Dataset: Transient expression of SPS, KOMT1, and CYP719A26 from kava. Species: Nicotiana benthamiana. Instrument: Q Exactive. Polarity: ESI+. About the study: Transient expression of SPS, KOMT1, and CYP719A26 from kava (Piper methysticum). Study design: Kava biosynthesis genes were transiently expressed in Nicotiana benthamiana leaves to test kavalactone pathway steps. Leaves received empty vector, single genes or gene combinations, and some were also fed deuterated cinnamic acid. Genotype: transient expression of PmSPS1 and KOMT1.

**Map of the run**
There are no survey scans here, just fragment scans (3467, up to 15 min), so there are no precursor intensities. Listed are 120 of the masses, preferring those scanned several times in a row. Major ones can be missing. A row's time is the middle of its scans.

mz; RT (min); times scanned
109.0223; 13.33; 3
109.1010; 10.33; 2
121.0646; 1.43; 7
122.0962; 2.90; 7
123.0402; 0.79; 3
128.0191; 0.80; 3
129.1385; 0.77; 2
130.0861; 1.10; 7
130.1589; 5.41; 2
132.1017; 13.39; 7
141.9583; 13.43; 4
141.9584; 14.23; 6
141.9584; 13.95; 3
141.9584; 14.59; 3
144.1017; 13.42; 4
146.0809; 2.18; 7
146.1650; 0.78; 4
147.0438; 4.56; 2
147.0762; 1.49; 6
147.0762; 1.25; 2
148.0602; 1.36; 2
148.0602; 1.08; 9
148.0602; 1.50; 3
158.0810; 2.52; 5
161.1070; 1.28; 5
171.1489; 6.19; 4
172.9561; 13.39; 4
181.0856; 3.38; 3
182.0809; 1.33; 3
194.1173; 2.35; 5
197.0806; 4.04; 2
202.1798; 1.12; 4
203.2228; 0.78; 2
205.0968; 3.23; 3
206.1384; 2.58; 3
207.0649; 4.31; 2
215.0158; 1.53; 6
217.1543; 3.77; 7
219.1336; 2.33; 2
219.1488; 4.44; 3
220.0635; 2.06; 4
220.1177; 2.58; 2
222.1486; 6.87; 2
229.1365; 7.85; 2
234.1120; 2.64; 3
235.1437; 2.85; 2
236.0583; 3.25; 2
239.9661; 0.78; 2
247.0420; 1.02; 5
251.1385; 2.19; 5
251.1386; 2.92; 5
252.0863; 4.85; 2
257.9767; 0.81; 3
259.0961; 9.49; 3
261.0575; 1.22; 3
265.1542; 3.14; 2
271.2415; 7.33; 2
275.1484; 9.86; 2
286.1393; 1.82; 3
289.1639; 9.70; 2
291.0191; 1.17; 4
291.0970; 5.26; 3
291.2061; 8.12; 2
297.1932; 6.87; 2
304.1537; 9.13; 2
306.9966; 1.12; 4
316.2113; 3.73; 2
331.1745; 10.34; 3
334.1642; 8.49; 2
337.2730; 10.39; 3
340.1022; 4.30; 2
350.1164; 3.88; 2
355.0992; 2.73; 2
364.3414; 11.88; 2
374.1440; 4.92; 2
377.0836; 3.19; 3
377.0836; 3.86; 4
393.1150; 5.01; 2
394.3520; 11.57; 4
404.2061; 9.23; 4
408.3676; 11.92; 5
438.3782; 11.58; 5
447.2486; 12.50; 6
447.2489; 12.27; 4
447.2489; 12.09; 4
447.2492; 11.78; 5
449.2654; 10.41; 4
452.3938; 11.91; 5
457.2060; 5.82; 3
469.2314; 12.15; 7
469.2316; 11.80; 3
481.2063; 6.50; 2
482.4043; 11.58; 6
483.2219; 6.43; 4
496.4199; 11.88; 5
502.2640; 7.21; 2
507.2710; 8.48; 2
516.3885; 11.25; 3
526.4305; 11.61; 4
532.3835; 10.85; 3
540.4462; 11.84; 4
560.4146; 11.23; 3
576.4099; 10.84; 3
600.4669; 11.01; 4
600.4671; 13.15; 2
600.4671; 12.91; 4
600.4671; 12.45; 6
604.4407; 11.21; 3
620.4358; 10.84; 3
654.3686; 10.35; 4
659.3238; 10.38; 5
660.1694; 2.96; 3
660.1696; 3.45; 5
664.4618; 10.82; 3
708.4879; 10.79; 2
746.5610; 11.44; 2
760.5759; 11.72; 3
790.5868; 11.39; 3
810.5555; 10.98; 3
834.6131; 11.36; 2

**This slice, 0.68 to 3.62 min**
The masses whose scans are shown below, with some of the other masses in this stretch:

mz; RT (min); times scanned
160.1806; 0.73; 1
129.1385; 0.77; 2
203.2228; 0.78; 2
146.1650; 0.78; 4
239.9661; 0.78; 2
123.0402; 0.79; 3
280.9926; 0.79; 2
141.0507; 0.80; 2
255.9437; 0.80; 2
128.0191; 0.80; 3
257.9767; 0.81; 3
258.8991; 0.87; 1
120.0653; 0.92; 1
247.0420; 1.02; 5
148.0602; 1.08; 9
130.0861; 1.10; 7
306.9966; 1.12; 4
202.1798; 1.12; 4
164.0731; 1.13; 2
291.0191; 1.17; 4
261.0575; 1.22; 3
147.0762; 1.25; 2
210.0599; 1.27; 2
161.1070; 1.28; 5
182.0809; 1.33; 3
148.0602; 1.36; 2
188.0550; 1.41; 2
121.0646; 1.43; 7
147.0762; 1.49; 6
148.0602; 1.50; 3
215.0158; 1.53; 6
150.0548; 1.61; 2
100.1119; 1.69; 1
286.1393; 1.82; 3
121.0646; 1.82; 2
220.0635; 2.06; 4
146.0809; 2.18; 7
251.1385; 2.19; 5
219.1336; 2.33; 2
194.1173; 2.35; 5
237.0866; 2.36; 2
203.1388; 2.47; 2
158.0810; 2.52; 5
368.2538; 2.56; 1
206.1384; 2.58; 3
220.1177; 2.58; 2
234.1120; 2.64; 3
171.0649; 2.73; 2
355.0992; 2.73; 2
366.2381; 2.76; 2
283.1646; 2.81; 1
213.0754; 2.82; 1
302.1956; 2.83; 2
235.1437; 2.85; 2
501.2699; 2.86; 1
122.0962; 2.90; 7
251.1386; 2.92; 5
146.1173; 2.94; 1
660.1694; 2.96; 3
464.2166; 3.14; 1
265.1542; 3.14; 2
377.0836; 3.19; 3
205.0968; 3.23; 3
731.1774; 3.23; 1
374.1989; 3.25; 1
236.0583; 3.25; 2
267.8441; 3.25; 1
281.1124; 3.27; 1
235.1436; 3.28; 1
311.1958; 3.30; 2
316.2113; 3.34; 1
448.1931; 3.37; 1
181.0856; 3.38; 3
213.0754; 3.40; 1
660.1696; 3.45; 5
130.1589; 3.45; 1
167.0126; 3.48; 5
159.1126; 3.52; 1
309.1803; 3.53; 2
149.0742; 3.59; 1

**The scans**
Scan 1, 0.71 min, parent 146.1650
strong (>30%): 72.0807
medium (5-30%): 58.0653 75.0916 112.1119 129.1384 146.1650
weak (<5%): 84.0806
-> C7H19N3, seen as [M+H]+. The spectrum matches spermidine, NCCCCNCCCN (MSI level 2). Belongs to Organonitrogen compounds.
Peaks:
- m/z 58.0653 C3H8N+ loss of C4H12N2
- m/z 72.0807 C4H10N+ loss of C3H10N2
- m/z 75.0916 C3H11N2+ loss of C4H9N
- m/z 129.1384 C7H17N2+ loss of NH3
- m/z 146.1650 C7H20N3+ precursor

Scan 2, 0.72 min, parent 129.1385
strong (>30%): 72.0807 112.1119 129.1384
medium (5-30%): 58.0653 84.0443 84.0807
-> Comes out with scan 1, and together they fit one molecule, C7H19N3, as [M+H]+ there and [M+H-NH3]+ here. So this ion is probably C7H17N2+.
Peaks:
- m/z 58.0653 C3H8N+ loss of C4H9N
- m/z 72.0807 C4H10N+ loss of C3H7N
- m/z 84.0807 C5H10N+ loss of C2H7N
- m/z 112.1119 C7H14N+ loss of NH3
- m/z 129.1384 C7H17N2+ precursor

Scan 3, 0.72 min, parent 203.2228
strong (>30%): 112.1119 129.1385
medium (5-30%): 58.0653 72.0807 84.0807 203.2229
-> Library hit: Spermine; C10H26N4; [M+H]+; NCCCNCCCCNCCCN.
Peaks:
- m/z 58.0653 C3H8N+
- m/z 72.0807 C4H10N+
- m/z 84.0807 C5H10N+
- m/z 129.1385 C7H17N2+ loss of C3H10N2
- m/z 203.2229 C10H27N4+ precursor

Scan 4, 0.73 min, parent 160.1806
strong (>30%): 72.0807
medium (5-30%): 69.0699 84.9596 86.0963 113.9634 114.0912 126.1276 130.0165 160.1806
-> Ion formula C8H22N3+; adduct and structure open. (p = 1.00). Likely class: Organonitrogen compounds.
Peaks:
- m/z 69.0699 C5H9+
- m/z 72.0807 C4H10N+ loss of C4H12N2
- m/z 86.0963 C5H12N+ loss of C3H10N2
- m/z 160.1806 C8H22N3+ precursor

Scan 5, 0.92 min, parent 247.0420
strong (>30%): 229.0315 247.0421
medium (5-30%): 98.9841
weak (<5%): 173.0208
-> Likely formula C7H12O8 ([M+Na]+, ion C7H12NaO8+). (p = 0.98).
Chance of each structure for C7H12O8 [M+Na]+:
- 0.08 2,3,4,5,6-pentahydroxy-7-oxoheptanoic acid, O=CC(O)C(O)C(O)C(O)C(O)C(=O)O
- 0.07 2,3-dihydroxy-3-(3,4,5-trihydroxyoxolan-2-yl)propanoic acid, O=C(O)C(O)C(O)C1OC(O)C(O)C1O
- 0.04 2,3,4,5-tetrahydroxyheptanedioic acid, O=C(O)CC(O)C(O)C(O)C(O)C(=O)O
- 0.81 something else
Peaks:
- m/z 229.0315 C7H10NaO7+ loss of H2O
- m/z 247.0421 C7H12NaO8+ precursor

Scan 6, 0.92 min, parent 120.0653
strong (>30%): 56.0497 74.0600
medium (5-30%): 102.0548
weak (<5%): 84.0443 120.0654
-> Likely formula C4H9NO3 ([M+H]+, ion C4H10NO3+). (p = 1.00). Likely class: Carboxylic acids and derivatives.
Chance of each structure for C4H9NO3 [M+H]+:
- 0.16 threonine, CC(O)C(N)C(=O)O
- 0.84 something else
Peaks:
- m/z 56.0497 C3H6N+ loss of CH2O2 + H2O
- m/z 74.0600 C3H8NO+ loss of CH2O2
- m/z 84.0443 C4H6NO+ loss of 2 H2O
- m/z 102.0548 C4H8NO2+ loss of H2O
- m/z 120.0654 C4H10NO3+ precursor

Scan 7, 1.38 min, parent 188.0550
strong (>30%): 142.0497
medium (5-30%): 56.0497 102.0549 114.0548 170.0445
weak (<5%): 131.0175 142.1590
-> Ion formula C7H10NO5+; adduct and structure open. (p = 1.00).
Chance of each structure for C7H9NO5 [M+H]+:
- 0.25 Macpca, O=C(O)CC(=O)NC1(C(=O)O)CC1
- 0.75 something else
Peaks:
- m/z 56.0497 C3H6N+
- m/z 102.0549 C4H8NO2+ loss of C3H2O3
- m/z 114.0548 C5H8NO2+ loss of C2H2O3
- m/z 142.0497 C6H8NO3+ loss of CH2O2
- m/z 170.0445 C7H8NO4+ loss of H2O

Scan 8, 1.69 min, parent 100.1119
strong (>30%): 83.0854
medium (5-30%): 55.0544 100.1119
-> Ion formula C6H14N+; adduct and structure open. (p = 1.00). Likely class: Organonitrogen compounds.
Peaks:
- m/z 55.0544 C4H7+ loss of C2H7N
- m/z 83.0854 C6H11+ loss of NH3
- m/z 100.1119 C6H14N+ precursor

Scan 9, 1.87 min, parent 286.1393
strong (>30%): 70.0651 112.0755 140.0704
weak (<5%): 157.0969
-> Likely formula C12H19N3O5 ([M+H]+, ion C12H20N3O5+). (p = 1.00). Likely class: Carboxylic acids and derivatives.
Chance of each structure for C12H19N3O5 [M+H]+:
- 0.15 CC(=O)N1CCCC1C(=O)NC(CCC(N)=O)C(=O)O (in silico)
- 0.85 something else
Peaks:
- m/z 70.0651 C4H8N+
- m/z 112.0755 C6H10NO+
- m/z 140.0704 C7H10NO2+
- m/z 157.0969 C7H13N2O2+

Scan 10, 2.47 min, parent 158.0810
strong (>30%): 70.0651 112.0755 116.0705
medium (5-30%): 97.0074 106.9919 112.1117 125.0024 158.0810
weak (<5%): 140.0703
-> Ion formula C7H12NO3+; adduct and structure open. (p = 1.00).
Peaks:
- m/z 70.0651 C4H8N+ loss of C3H4O3
- m/z 112.0755 C6H10NO+ loss of CH2O2
- m/z 116.0705 C5H10NO2+ loss of C2H2O
- m/z 140.0703 C7H10NO2+ loss of H2O
- m/z 158.0810 C7H12NO3+ precursor

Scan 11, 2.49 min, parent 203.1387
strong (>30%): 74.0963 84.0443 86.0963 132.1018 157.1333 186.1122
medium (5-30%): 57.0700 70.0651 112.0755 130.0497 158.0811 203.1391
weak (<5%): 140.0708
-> Likely formula C9H18N2O3 ([M+H]+, ion C9H19N2O3+). (p = 0.93). Likely class: Carboxylic acids and derivatives.
Chance of each structure for C9H18N2O3 [M+H]+:
- 0.05 2-amino-5-(butylamino)-5-oxopentanoic acid, CCCCNC(=O)CCC(N)C(=O)O
- 0.05 2-amino-5-(2-methylpropylamino)-5-oxopentanoic acid, CC(C)CNC(=O)CCC(N)C(=O)O (in silico)
- 0.90 something else
Peaks:
- m/z 57.0700 C4H9+
- m/z 70.0651 C4H8N+
- m/z 74.0963 C4H12N+
- m/z 84.0443 C4H6NO+
- m/z 86.0963 C5H12N+
- m/z 112.0755 C6H10NO+ loss of C3H9NO2
- m/z 130.0497 C5H8NO3+ loss of C4H11N
- m/z 132.1018 C6H14NO2+ loss of C3H5NO
- m/z 140.0708 C7H10NO2+
- m/z 157.1333 C8H17N2O+ loss of CH2O2
- m/z 158.0811 C7H12NO3+ loss of C2H7N
- m/z 186.1122 C9H16NO3+ loss of NH3
- m/z 203.1391 C9H19N2O3+ precursor

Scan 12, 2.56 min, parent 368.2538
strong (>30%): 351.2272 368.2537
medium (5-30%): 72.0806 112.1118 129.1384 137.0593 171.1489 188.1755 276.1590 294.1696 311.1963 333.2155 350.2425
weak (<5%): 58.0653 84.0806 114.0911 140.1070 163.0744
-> Likely formula C19H33N3O4 ([M+H]+, ion C19H34N3O4+). (p = 0.99). Likely class: Phenols.
Chance of each structure for C19H33N3O4 [M+H]+:
- 0.22 COc1cc(CCC(O)CC(=O)NCCCCNCCCN)ccc1O (in silico)
- 0.78 something else
Peaks:
- m/z 58.0653 C3H8N+
- m/z 72.0806 C4H10N+
- m/z 84.0806 C5H10N+
- m/z 112.1118 C7H14N+
- m/z 114.0911 C6H12NO+
- m/z 129.1384 C7H17N2+
- m/z 137.0593 C8H9O2+
- m/z 140.1070 C8H14NO+
- m/z 163.0744 C10H11O2+
- m/z 171.1489 C9H19N2O+
- m/z 188.1755 C9H22N3O+
- m/z 276.1590 C16H22NO3+
- m/z 294.1696 C16H24NO4+ loss of C3H10N2
- m/z 311.1963 C16H27N2O4+ loss of C3H7N
- m/z 350.2425 C19H32N3O3+ loss of H2O
- m/z 351.2272 C19H31N2O4+ loss of NH3
- m/z 368.2537 C19H34N3O4+ precursor

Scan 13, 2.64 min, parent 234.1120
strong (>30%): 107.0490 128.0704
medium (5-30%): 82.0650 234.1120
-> Ion formula C13H16NO3+; adduct and structure open. (p = 1.00).
Peaks:
- m/z 82.0650 C5H8N+
- m/z 107.0490 C7H7O+
- m/z 128.0704 C6H10NO2+
- m/z 234.1120 C13H16NO3+ precursor

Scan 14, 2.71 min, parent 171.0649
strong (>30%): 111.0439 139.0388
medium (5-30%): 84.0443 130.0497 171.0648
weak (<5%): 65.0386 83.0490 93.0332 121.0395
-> Likely formula C8H10O4 ([M+H]+, ion C8H11O4+). (p = 0.99).
Peaks:
- m/z 65.0386 C5H5+
- m/z 83.0490 C5H7O+ loss of C3H4O3
- m/z 93.0332 C6H5O+ loss of C2H6O3
- m/z 111.0439 C6H7O2+ loss of C2H4O2
- m/z 139.0388 C7H7O3+ loss of CH4O
- m/z 171.0648 C8H11O4+ precursor

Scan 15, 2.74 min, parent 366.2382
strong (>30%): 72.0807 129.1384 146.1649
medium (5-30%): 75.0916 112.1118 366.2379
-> Likely formula C19H31N3O4 ([M+H]+, ion C19H32N3O4+). (p = 0.94).
Peaks:
- m/z 72.0807 C4H10N+
- m/z 75.0916 C3H11N2+
- m/z 112.1118 C7H14N+
- m/z 129.1384 C7H17N2+
- m/z 146.1649 C7H20N3+
- m/z 366.2379 C19H32N3O4+ precursor

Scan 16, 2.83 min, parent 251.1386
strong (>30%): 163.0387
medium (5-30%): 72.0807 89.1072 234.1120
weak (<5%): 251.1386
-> Tentative: Caffeoyl putrescin (C13H18N2O3, [M+H]+), NCCCCNC(=O)C=Cc1ccc(O)c(O)c1, or a close isomer.
Peaks:
- m/z 72.0807 C4H10N+
- m/z 89.1072 C4H13N2+
- m/z 163.0387 C9H7O3+ loss of C4H12N2
- m/z 234.1120 C13H16NO3+ loss of NH3
- m/z 251.1386 C13H19N2O3+ precursor

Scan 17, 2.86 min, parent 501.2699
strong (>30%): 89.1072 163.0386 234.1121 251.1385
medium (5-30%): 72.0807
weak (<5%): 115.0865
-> Comes out with scan 16, and together they fit one molecule, C13H18N2O3, as [M+H]+ there and [2M+H]+ here. So this ion is probably C26H37N4O6+.
Peaks:
- m/z 72.0807 C4H10N+
- m/z 89.1072 C4H13N2+
- m/z 115.0865 C5H11N2O+
- m/z 163.0386 C9H7O3+
- m/z 234.1121 C13H16NO3+
- m/z 251.1385 C13H19N2O3+

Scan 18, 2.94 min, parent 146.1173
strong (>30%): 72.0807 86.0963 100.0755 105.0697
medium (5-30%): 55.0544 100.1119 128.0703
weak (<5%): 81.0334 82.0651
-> Ion formula C7H16NO2+; adduct and structure open. (p = 1.00). Likely class: Carboxylic acids and derivatives.
Peaks:
- m/z 55.0544 C4H7+ loss of C3H9NO2
- m/z 72.0807 C4H10N+ loss of C3H6O2
- m/z 82.0651 C5H8N+
- m/z 86.0963 C5H12N+ loss of C2H4O2
- m/z 100.0755 C5H10NO+ loss of C2H6O
- m/z 100.1119 C6H14N+ loss of CH2O2

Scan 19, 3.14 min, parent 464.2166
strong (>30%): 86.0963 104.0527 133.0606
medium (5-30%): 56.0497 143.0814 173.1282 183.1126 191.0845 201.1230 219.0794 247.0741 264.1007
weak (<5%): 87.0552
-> Likely formula C18H33N5O7S ([M+H]+, ion C18H34N5O7S+). (p = 1.00). Likely class: Polypeptides.
Chance of each structure for C18H33N5O7S [M+H]+:
- 0.13 CCC(C)C(N)C(=O)NC(CO)C(=O)NC(CCSC)C(=O)NC(CC(N)=O)C(=O)O (in silico)
- 0.87 something else
Peaks:
- m/z 56.0497 C3H6N+
- m/z 86.0963 C5H12N+
- m/z 87.0552 C3H7N2O+
- m/z 104.0527 C4H10NS+
- m/z 133.0606 C4H9N2O3+
- m/z 143.0814 C6H11N2O2+
- m/z 173.1282 C8H17N2O2+
- m/z 183.1126 C9H15N2O2+
- m/z 201.1230 C9H17N2O3+
- m/z 264.1007 C9H18N3O4S+

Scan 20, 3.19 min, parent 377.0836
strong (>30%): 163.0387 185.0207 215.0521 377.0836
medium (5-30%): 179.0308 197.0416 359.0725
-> Neutral formula C16H18O9 ([M+Na]+); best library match Chlorogenic Acid, SMILES O=C(C=Cc1ccc(O)c(O)c1)OC1CC(O)(C(=O)O)CC(O)C1O.
Peaks:
- m/z 163.0387 C9H7O3+ caffeoyl acylium
- m/z 179.0308 C7H8NaO4+
- m/z 185.0207 C9H6NaO3+
- m/z 197.0416 C7H10NaO5+
- m/z 215.0521 C7H12NaO6+
- m/z 359.0725 C16H16NaO8+ loss of H2O
- m/z 377.0836 C16H18NaO9+ precursor

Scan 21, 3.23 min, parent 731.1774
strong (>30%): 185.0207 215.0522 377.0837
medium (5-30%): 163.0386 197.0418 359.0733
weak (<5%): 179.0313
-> Comes out with scan 20, and together they fit one molecule, C16H18O9, as [M+Na]+ there and [2M+Na]+ here. That would make the ion C32H36NaO18+.
Peaks:
- m/z 163.0386 C9H7O3+
- m/z 179.0313 C7H8NaO4+
- m/z 185.0207 C9H6NaO3+
- m/z 197.0418 C7H10NaO5+
- m/z 215.0522 C7H12NaO6+
- m/z 359.0733 C16H16NaO8+
- m/z 377.0837 C16H18NaO9+

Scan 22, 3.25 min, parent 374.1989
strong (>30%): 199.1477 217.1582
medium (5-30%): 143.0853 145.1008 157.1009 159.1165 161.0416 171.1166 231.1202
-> Ion formula C18H32NO5S+; adduct and structure open. (p = 0.94). Likely class: Carboxylic acids and derivatives.
Peaks:
- m/z 143.0853 C11H11+
- m/z 145.1008 C11H13+
- m/z 157.1009 C12H13+
- m/z 159.1165 C12H15+
- m/z 161.0416 C10H9S+
- m/z 171.1166 C13H15+
- m/z 199.1477 C15H19+
- m/z 217.1582 C15H21O+
- m/z 231.1202 C15H19S+

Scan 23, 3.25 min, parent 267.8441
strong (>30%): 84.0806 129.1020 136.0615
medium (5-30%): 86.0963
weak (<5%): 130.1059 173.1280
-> No confident match or formula.

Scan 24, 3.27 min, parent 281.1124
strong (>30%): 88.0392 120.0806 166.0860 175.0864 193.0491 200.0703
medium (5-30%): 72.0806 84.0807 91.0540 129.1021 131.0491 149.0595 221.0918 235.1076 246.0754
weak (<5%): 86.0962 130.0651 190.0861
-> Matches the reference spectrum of Asp-Phe. Formula C13H16N2O5, ion [M+H]+, structure c1cccc(CC(NC(=O)C(N)CC(=O)O)C(=O)O)c1. Regioisomers cannot be ruled out by MS2.
Peaks:
- m/z 88.0392 C3H6NO2+
- m/z 91.0540 C7H7+ benzyl/tropylium
- m/z 120.0806 C8H10N+ phenylalanine immonium
- m/z 130.0651 C9H8N+
- m/z 131.0491 C9H7O+
- m/z 149.0595 C9H9O2+
- m/z 166.0860 C9H12NO2+
- m/z 175.0864 C10H11N2O+
- m/z 190.0861 C11H12NO2+ loss of C2H5NO3
- m/z 200.0703 C12H10NO2+
- m/z 221.0918 C11H13N2O3+ loss of C2H4O2
- m/z 235.1076 C12H15N2O3+ loss of CH2O2
- m/z 246.0754 C13H12NO4+ loss of H2O + NH3

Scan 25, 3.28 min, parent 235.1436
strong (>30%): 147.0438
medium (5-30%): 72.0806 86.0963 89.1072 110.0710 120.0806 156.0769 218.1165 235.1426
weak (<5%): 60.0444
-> [M+H]+ of C13H18N2O2, probably Coumaroyl putrescin, NCCCCNC(=O)C=Cc1ccc(O)cc1. (p = 0.86). Likely class: Cinnamic acids and derivatives.
Chance of each structure for C13H18N2O2 [M+H]+:
- 0.86 Coumaroyl putrescin, NCCCCNC(=O)C=Cc1ccc(O)cc1
- 0.14 something else
Peaks:
- m/z 60.0444 C2H6NO+
- m/z 72.0806 C4H10N+
- m/z 86.0963 C5H12N+
- m/z 89.1072 C4H13N2+
- m/z 120.0806 C8H10N+
- m/z 147.0438 C9H7O2+ coumaroyl acylium
- m/z 218.1165 C13H16NO2+ loss of NH3
- m/z 235.1426 C13H19N2O2+ precursor

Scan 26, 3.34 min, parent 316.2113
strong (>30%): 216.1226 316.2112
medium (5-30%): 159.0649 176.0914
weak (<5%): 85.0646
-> Tentatively COC(=O)CCC(=O)OCCN1C(C)(C)CC(O)CC1(C)C (C16H29NO5, [M+H]+). (p = 0.66).
Chance of each structure for C16H29NO5 [M+H]+:
- 0.66 COC(=O)CCC(=O)OCCN1C(C)(C)CC(O)CC1(C)C
- 0.06 C=C(CC(=O)OC)OOCCN1C(C)(C)CC(O)CC1(C)C
- 0.03 COC(=O)CCC(=O)OCCN1C(C)(C)CCC(O)C1(C)C
- 0.25 something else
Peaks:
- m/z 85.0646 C5H9O+
- m/z 159.0649 C7H11O4+
- m/z 176.0914 C7H14NO4+
- m/z 216.1226 C10H18NO4+
- m/z 316.2112 C16H30NO5+ precursor

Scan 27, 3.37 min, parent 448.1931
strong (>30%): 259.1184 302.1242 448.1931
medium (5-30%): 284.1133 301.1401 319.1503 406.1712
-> Tentatively NC1=NC2NCC(CNc3ccc(C(=O)NC(CCC(=O)O)C(=O)O)cc3)NC2C(=O)N1 (C19H25N7O6, [M+H]+). (p = 0.60). Likely class: Carboxylic acids and derivatives.
Chance of each structure for C19H25N7O6 [M+H]+:
- 0.60 NC1=NC2NCC(CNc3ccc(C(=O)NC(CCC(=O)O)C(=O)O)cc3)NC2C(=O)N1
- 0.40 something else
Peaks:
- m/z 259.1184 C13H15N4O2+
- m/z 301.1401 C14H17N6O2+
- m/z 302.1242 C14H16N5O3+
- m/z 319.1503 C14H19N6O3+
- m/z 406.1712 C18H24N5O6+ loss of CH2N2
- m/z 448.1931 C19H26N7O6+ precursor

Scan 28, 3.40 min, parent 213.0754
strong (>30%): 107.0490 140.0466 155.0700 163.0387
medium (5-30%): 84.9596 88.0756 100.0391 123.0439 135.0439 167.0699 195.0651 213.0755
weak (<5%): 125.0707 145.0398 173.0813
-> [M+H]+ of C10H12O5; a weak lead is Danielone, COc1cc(C(=O)CO)cc(OC)c1O or something close to it. (p = 0.53). Likely class: Organooxygen compounds.
Chance of each structure for C10H12O5 [M+H]+:
- 0.44 Danielone, COc1cc(C(=O)CO)cc(OC)c1O
- 0.56 something else
Peaks:
- m/z 107.0490 C7H7O+
- m/z 123.0439 C7H7O2+ loss of C3H6O3
- m/z 135.0439 C8H7O2+ loss of C2H6O3
- m/z 140.0466 C7H8O3+•
- m/z 155.0700 C8H11O3+ loss of C2H2O2
- m/z 163.0387 C9H7O3+
- m/z 167.0699 C9H11O3+ loss of CH2O2
- m/z 195.0651 C10H11O4+ loss of H2O
- m/z 213.0755 C10H13O5+ precursor

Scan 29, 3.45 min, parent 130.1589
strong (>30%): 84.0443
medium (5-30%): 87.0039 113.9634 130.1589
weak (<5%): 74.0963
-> Ion formula C8H20N+; adduct and structure open. Much of the strong signal is not assigned to this ion.

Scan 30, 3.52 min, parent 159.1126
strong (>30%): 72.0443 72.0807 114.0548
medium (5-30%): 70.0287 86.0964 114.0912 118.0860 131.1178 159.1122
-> Tentatively N,N-dimethylmorpholine-4-carboxamide, CN(C)C(=O)N1CCOCC1 (C7H14N2O2, [M+H]+). (p = 0.60).
Chance of each structure for C7H14N2O2 [M+H]+:
- 0.60 N,N-dimethylmorpholine-4-carboxamide, CN(C)C(=O)N1CCOCC1
- 0.40 something else
Peaks:
- m/z 70.0287 C3H4NO+ loss of C4H11NO
- m/z 72.0443 C3H6NO+ loss of C4H9NO
- m/z 72.0807 C4H10N+ loss of C3H5NO2
- m/z 86.0964 C5H12N+ loss of C2H3NO2
- m/z 114.0548 C5H8NO2+ loss of C2H7N
- m/z 114.0912 C6H12NO+ loss of CH3NO
- m/z 118.0860 C5H12NO2+ loss of C2H3N
- m/z 131.1178 C6H15N2O+ loss of CO
- m/z 159.1122 C7H15N2O2+ precursor

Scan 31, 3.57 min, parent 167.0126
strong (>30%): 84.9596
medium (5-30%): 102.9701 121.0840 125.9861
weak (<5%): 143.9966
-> Likely inorganic or metal-containing ion. (p = 0.80)

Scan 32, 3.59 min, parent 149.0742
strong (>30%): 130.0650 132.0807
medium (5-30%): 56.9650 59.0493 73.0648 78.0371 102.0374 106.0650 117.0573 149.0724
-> Ion formula C5H13N2OS+; adduct and structure open. Much of the strong signal is not assigned to this ion.

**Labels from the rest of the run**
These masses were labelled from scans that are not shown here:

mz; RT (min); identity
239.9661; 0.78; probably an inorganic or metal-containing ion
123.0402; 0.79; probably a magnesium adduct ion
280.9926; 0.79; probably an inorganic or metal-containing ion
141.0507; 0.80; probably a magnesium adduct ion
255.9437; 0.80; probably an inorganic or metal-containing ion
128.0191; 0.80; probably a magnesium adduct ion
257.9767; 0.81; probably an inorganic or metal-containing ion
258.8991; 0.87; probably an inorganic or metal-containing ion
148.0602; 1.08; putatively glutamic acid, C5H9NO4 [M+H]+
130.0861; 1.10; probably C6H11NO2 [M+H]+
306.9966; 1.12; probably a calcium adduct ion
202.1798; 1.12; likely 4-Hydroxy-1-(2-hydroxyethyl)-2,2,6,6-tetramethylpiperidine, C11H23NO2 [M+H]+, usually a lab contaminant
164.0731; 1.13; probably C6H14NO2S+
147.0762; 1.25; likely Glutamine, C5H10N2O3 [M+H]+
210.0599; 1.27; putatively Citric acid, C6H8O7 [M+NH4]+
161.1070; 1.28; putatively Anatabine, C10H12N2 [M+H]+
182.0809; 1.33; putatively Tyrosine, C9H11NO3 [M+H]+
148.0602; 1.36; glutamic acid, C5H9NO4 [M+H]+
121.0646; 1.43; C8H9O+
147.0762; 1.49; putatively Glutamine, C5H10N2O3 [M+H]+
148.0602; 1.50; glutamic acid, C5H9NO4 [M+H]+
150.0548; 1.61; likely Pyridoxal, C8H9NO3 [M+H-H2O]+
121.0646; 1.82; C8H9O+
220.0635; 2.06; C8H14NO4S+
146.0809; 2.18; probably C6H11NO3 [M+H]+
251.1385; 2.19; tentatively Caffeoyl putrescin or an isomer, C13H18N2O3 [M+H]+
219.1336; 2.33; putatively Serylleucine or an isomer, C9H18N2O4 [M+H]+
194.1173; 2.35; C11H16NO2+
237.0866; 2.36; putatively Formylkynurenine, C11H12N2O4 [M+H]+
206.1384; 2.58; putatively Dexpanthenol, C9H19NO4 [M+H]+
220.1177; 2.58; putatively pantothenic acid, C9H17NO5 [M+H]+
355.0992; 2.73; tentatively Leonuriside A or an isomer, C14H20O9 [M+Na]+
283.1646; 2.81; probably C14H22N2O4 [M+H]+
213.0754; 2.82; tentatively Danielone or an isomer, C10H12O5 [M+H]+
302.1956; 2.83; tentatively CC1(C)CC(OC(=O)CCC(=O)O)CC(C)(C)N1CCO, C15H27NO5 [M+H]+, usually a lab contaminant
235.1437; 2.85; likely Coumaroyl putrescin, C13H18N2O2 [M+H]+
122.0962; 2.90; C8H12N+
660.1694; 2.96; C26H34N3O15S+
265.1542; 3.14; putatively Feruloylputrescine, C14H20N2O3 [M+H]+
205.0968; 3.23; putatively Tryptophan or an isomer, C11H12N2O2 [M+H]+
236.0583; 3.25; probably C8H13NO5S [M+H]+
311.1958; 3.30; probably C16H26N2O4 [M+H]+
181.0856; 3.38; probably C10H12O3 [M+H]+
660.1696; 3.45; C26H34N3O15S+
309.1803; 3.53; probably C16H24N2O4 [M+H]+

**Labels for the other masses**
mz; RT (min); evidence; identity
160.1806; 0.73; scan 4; C8H22N3+
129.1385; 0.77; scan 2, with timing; probably [M+H-NH3]+ of the molecule that gives 146.1650 (putatively spermidine)
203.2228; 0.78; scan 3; putatively Spermine, C10H26N4 [M+H]+
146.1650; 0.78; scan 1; putatively spermidine, C7H19N3 [M+H]+
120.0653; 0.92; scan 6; probably C4H9NO3 [M+H]+
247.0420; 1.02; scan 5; probably C7H12O8 [M+Na]+
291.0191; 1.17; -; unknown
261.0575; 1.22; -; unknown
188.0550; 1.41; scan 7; C7H10NO5+
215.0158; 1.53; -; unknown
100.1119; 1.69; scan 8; C6H14N+
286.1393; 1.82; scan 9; probably C12H19N3O5 [M+H]+
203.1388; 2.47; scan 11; probably C9H18N2O3 [M+H]+
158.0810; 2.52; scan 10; C7H12NO3+
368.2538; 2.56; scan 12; probably C19H33N3O4 [M+H]+
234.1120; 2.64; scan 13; C13H16NO3+
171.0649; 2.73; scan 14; probably C8H10O4 [M+H]+
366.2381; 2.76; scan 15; probably C19H31N3O4 [M+H]+
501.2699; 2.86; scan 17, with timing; probably [2M+H]+ of the molecule that gives 251.1386 (tentatively Caffeoyl putrescin or an isomer)
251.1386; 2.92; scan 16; tentatively Caffeoyl putrescin or an isomer, C13H18N2O3 [M+H]+
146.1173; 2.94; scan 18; C7H16NO2+
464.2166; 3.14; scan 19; probably C18H33N5O7S [M+H]+
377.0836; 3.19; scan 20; putatively Chlorogenic Acid, C16H18O9 [M+Na]+
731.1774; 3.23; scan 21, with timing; probably [2M+Na]+ of the molecule that gives 377.0836 (putatively Chlorogenic Acid)
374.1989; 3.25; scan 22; C18H32NO5S+
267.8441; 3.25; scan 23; unknown
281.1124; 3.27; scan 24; putatively Asp-Phe, C13H16N2O5 [M+H]+
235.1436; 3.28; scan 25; likely Coumaroyl putrescin, C13H18N2O2 [M+H]+
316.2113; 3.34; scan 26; tentatively COC(=O)CCC(=O)OCCN1C(C)(C)CC(O)CC1(C)C, C16H29NO5 [M+H]+, usually a lab contaminant
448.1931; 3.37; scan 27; tentatively NC1=NC2NCC(CNc3ccc(C(=O)NC(CCC(=O)O)C(=O)O)cc3)NC2C(=O)N1, C19H25N7O6 [M+H]+
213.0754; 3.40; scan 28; tentatively Danielone or an isomer, C10H12O5 [M+H]+
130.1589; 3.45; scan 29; probably C8H20N+ (the spectrum may be mixed)
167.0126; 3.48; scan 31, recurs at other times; probably an inorganic or metal-containing ion (perhaps background, or a peak's tail)
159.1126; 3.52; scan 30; tentatively N,N-dimethylmorpholine-4-carboxamide, C7H14N2O2 [M+H]+
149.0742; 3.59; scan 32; probably C5H13N2OS+ (the spectrum may be mixed)

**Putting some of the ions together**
- At 0.78 min, 2 masses probably come from one molecule, putatively spermidine (C7H19N3): 146.1650 [M+H]+ and 129.1385 [M+H-NH3]+.
- At 2.92 min, 2 masses probably come from one molecule, tentatively Caffeoyl putrescin or an isomer (C13H18N2O3): 251.1386 [M+H]+ and 501.2699 [2M+H]+.
- At 3.19 min, 2 masses probably come from one molecule, putatively Chlorogenic Acid (C16H18O9): 377.0836 [M+Na]+ and 731.1774 [2M+Na]+.